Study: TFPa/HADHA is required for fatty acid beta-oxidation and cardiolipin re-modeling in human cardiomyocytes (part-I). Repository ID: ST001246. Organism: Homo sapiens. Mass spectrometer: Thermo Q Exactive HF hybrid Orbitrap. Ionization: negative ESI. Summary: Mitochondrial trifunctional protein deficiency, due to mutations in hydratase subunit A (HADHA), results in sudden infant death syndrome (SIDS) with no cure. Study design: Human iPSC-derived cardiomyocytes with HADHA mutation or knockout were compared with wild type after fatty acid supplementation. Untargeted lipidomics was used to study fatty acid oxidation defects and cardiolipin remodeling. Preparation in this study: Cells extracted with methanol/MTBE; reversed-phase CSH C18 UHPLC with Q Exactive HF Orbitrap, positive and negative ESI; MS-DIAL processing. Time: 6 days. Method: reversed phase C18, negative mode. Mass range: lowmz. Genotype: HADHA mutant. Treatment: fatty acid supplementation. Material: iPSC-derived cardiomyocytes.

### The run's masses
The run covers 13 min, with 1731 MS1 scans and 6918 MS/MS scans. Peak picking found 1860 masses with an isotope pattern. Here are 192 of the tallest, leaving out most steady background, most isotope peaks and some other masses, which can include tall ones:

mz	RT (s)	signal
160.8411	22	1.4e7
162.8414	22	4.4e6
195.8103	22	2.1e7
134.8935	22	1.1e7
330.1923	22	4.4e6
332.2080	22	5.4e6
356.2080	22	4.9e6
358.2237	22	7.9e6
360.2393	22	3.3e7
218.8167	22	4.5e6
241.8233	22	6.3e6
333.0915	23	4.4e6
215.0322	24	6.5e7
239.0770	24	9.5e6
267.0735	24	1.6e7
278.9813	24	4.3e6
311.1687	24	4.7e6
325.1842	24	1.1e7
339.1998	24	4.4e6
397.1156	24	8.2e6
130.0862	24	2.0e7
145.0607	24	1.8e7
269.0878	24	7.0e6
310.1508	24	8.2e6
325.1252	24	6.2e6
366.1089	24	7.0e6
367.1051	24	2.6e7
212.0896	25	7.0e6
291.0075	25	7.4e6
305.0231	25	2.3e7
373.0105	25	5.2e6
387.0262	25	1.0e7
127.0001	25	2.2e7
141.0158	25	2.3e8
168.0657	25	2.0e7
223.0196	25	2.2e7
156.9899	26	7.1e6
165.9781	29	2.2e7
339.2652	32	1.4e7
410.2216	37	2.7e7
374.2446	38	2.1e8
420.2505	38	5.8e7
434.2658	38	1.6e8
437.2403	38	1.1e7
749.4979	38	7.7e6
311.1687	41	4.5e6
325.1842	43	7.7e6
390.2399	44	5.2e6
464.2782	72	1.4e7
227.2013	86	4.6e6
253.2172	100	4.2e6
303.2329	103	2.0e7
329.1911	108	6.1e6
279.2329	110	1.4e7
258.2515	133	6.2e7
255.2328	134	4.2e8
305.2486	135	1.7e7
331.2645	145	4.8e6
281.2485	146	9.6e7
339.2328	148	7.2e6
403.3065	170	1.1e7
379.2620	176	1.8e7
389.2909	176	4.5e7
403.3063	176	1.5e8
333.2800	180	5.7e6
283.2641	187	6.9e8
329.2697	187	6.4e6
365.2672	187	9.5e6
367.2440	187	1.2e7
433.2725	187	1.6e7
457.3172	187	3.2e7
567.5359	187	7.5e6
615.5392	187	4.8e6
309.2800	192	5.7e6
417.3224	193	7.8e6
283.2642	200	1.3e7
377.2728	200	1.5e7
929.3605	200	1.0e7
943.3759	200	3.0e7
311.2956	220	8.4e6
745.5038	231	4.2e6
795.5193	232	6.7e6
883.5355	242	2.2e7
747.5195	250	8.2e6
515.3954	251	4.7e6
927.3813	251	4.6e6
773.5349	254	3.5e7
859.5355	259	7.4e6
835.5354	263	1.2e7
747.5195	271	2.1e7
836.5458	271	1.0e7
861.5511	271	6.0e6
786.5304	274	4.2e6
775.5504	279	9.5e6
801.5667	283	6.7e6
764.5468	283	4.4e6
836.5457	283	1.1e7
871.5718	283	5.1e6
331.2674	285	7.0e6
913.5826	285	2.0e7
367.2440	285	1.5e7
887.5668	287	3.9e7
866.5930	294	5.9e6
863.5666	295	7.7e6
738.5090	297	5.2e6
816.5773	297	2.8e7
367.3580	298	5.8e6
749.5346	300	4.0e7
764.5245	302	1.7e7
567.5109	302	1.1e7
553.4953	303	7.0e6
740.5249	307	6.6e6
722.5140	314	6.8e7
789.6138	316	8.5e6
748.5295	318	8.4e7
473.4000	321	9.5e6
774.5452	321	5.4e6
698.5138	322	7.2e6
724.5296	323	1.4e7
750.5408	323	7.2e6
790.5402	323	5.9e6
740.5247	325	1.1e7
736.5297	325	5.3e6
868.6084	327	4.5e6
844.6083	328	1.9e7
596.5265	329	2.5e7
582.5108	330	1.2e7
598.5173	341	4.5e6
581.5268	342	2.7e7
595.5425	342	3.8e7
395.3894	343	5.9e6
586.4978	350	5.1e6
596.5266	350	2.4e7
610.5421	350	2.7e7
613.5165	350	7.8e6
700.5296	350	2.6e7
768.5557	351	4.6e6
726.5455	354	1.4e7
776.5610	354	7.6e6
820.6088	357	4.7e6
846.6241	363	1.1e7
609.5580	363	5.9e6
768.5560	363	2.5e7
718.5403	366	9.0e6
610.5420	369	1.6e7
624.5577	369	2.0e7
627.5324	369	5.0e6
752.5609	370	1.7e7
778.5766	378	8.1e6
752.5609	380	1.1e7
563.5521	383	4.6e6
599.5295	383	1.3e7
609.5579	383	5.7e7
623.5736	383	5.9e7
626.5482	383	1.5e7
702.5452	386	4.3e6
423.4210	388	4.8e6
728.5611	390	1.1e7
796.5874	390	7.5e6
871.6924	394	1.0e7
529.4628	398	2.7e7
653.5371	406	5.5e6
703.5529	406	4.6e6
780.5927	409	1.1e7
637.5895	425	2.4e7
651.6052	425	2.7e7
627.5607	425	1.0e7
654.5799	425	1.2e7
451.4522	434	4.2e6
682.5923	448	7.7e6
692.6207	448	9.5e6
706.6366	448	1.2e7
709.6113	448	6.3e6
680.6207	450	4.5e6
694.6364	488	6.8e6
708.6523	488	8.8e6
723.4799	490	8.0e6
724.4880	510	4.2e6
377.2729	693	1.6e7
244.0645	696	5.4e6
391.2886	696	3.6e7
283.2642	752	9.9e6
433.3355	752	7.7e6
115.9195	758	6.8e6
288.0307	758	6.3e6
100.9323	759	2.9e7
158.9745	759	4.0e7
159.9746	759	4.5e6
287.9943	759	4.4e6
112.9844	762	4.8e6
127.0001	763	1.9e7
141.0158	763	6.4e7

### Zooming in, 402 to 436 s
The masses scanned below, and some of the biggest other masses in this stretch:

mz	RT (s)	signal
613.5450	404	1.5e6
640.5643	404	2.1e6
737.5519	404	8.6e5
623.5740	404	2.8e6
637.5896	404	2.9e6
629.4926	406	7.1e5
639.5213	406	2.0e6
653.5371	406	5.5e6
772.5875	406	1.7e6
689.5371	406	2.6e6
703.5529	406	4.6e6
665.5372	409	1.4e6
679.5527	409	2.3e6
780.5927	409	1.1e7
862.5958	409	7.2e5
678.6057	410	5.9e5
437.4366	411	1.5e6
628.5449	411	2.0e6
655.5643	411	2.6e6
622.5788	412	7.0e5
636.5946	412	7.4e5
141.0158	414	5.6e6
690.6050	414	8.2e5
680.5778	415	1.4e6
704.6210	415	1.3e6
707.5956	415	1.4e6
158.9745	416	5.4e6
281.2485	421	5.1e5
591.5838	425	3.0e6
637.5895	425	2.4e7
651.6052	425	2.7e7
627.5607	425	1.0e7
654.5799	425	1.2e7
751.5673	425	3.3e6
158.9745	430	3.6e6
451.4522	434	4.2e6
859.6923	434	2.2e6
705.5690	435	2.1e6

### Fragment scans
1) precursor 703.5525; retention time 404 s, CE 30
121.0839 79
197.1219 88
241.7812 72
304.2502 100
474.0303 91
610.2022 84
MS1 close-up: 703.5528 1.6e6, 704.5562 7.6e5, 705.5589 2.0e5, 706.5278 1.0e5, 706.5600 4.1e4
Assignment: Best ion formula, uncertain: C43H75O7-. A better scan would help confirm this. Some main peaks are unassigned, so the spectrum may be mixed.

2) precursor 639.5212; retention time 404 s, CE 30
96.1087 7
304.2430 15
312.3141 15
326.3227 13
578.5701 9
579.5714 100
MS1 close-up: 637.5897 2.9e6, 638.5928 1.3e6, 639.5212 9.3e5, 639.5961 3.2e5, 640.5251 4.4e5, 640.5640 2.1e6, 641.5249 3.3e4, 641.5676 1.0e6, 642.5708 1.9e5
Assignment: Likely inorganic or metal-containing ion.

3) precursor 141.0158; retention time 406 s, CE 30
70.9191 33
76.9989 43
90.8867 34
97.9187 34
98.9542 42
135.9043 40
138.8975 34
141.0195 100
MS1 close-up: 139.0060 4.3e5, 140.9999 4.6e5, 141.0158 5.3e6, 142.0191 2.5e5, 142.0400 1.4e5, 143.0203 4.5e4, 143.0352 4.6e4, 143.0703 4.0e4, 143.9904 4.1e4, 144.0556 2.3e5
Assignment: Likely inorganic or metal-containing ion.

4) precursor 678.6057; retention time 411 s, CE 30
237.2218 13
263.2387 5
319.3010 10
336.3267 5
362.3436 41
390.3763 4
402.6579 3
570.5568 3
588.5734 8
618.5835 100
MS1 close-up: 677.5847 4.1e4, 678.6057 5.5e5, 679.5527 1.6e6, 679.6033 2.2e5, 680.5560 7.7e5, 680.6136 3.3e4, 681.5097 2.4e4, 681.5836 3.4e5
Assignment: Precursor loses C2H4O2 to 618.5835. Assigned ions: 618.5835 C40H76NO3-, 362.3436 C24H44NO-, 319.3010 C22H39O-, 237.2218 C16H29O-. Tentatively the lipid Cer 40:2;O2 (C40H77NO3, [M+CH3COO]-).

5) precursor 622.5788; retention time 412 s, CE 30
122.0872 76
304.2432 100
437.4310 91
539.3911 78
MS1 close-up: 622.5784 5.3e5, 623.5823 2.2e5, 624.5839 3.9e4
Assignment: Best ion formula, uncertain: C39H76NO4-. Some main peaks are unassigned, so the spectrum may be mixed.

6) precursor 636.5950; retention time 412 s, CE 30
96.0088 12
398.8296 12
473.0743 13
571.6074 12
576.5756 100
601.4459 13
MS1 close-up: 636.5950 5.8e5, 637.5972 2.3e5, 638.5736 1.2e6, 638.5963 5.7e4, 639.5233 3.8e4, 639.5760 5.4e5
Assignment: Best ion formula, uncertain: C40H78NO4-. A better scan would help confirm this.

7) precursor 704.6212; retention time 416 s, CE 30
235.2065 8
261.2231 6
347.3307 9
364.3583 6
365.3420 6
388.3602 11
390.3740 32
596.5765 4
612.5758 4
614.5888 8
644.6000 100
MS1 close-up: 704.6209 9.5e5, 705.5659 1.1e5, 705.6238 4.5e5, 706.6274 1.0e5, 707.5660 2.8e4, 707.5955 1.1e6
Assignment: Precursor loses C2H4O2 to 644.6000. Fragments: 644.6000 C42H78NO3-, 614.5888 C41H76NO2-, 390.3740 C26H48NO-, 235.2065 C16H27O-. Tentatively the lipid Cer 42:3;O2 (C42H79NO3, [M+CH3COO]-).

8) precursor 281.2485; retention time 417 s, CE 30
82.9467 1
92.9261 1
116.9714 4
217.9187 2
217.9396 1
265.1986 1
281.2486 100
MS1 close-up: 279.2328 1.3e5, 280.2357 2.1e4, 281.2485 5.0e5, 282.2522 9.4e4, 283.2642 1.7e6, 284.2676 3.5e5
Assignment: Ion formula C18H33O2-; adduct and structure open. May be an in-source fragment.

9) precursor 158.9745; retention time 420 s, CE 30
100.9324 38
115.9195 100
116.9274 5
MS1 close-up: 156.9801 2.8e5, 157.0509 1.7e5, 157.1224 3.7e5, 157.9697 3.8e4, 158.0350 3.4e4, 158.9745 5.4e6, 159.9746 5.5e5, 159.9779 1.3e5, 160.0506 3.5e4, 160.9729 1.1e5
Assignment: Likely inorganic or metal-containing ion.

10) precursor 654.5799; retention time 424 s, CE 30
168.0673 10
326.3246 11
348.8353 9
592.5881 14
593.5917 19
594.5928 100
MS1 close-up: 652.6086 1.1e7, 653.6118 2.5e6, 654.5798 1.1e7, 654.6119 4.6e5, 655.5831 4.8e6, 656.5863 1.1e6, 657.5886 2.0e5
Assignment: Likely inorganic or metal-containing ion.

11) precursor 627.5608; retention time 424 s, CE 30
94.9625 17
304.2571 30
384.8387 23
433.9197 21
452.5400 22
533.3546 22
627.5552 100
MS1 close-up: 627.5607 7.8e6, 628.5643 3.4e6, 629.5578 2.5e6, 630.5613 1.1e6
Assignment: Likely inorganic or metal-containing ion.

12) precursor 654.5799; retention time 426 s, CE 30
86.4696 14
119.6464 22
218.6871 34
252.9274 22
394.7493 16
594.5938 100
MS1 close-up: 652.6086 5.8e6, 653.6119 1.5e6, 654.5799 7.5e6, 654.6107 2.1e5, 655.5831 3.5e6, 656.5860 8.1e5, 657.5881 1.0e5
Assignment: Likely inorganic or metal-containing ion. A better scan would help confirm this.

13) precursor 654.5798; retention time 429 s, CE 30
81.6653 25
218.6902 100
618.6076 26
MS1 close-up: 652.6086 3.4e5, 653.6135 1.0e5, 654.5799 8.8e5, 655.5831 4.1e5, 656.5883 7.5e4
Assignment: Likely inorganic or metal-containing ion. A better scan would help confirm this.

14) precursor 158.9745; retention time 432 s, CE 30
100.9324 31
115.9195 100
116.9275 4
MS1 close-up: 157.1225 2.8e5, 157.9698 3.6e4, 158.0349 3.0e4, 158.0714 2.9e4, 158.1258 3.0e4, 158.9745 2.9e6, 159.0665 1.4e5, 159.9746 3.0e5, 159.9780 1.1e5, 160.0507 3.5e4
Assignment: Likely inorganic or metal-containing ion.

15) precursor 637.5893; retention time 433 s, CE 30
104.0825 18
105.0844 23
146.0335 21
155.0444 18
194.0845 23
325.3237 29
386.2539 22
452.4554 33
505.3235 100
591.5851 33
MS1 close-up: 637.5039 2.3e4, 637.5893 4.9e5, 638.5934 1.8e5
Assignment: Best ion formula, uncertain: C39H77N2O4-. Some main peaks are unassigned, so the spectrum may be mixed.

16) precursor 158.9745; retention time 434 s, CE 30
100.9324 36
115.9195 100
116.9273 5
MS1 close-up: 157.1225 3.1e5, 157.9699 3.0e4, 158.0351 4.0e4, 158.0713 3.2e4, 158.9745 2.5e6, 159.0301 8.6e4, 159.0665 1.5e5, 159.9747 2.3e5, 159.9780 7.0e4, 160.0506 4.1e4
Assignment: Likely inorganic or metal-containing ion.

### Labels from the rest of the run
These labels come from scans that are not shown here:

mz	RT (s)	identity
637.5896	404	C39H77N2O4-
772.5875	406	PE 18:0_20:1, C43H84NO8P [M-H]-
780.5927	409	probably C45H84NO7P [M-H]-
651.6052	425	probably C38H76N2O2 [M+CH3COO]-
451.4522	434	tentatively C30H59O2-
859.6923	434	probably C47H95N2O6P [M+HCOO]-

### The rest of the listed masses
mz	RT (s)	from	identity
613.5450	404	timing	probably [M+Cl]- of the molecule that gives 637.5896 (C37H74N2O2)
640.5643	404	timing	probably [M+NO3]- of the molecule that gives 637.5896 (C37H74N2O2)
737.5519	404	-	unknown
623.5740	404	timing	probably [M+HCOO]- of the molecule that gives 637.5896 (C37H74N2O2)
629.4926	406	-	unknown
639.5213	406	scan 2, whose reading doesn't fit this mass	unknown
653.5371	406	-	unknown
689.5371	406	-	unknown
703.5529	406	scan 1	tentatively C43H75O7- (the spectrum may be mixed)
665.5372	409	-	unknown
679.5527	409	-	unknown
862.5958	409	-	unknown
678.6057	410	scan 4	tentatively Cer 40:2;O2, C40H77NO3 [M+CH3COO]-
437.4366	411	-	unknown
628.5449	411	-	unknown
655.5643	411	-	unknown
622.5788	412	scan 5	tentatively C39H76NO4- (the spectrum may be mixed)
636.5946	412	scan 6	tentatively C40H78NO4-
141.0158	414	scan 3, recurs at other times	probably an inorganic or metal-containing ion (perhaps background, or a peak's tail)
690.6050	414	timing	probably [M+HCOO]- of the molecule that gives 704.6210 (tentatively Cer 42:3;O2)
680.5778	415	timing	probably [M+Cl]- of the molecule that gives 704.6210 (tentatively Cer 42:3;O2)
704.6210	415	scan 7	tentatively Cer 42:3;O2, C42H79NO3 [M+CH3COO]-
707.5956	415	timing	probably [M+NO3]- of the molecule that gives 704.6210 (tentatively Cer 42:3;O2)
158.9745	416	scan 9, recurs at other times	probably an inorganic or metal-containing ion (perhaps background, or a peak's tail)
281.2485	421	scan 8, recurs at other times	probably C18H33O2- (perhaps background, or a peak's tail)
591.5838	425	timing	probably [M-H]- of the molecule that gives 651.6052 (C38H76N2O2)
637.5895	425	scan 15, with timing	probably [M+HCOO]- of the molecule that gives 651.6052 (C38H76N2O2)
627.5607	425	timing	probably [M+Cl]- of the molecule that gives 651.6052 (C38H76N2O2)
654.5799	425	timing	probably [M+NO3]- of the molecule that gives 651.6052 (C38H76N2O2)
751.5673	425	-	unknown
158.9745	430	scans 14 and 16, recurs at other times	probably an inorganic or metal-containing ion (perhaps background, or a peak's tail)
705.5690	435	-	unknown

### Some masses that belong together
- At 404 s, 4 masses probably come from one molecule, C37H74N2O2: 637.5896 [M+CH3COO]-, 623.5740 [M+HCOO]-, 613.5450 [M+Cl]- and 640.5643 [M+NO3]-.
- At 415 s, 4 masses probably come from one molecule, tentatively Cer 42:3;O2 (C42H79NO3): 704.6210 [M+CH3COO]-, 690.6050 [M+HCOO]-, 680.5778 [M+Cl]- and 707.5956 [M+NO3]-.
- At 425 s, 5 masses probably come from one molecule, C38H76N2O2: 651.6052 [M+CH3COO]-, 591.5838 [M-H]-, 637.5895 [M+HCOO]-, 627.5607 [M+Cl]- and 654.5799 [M+NO3]-.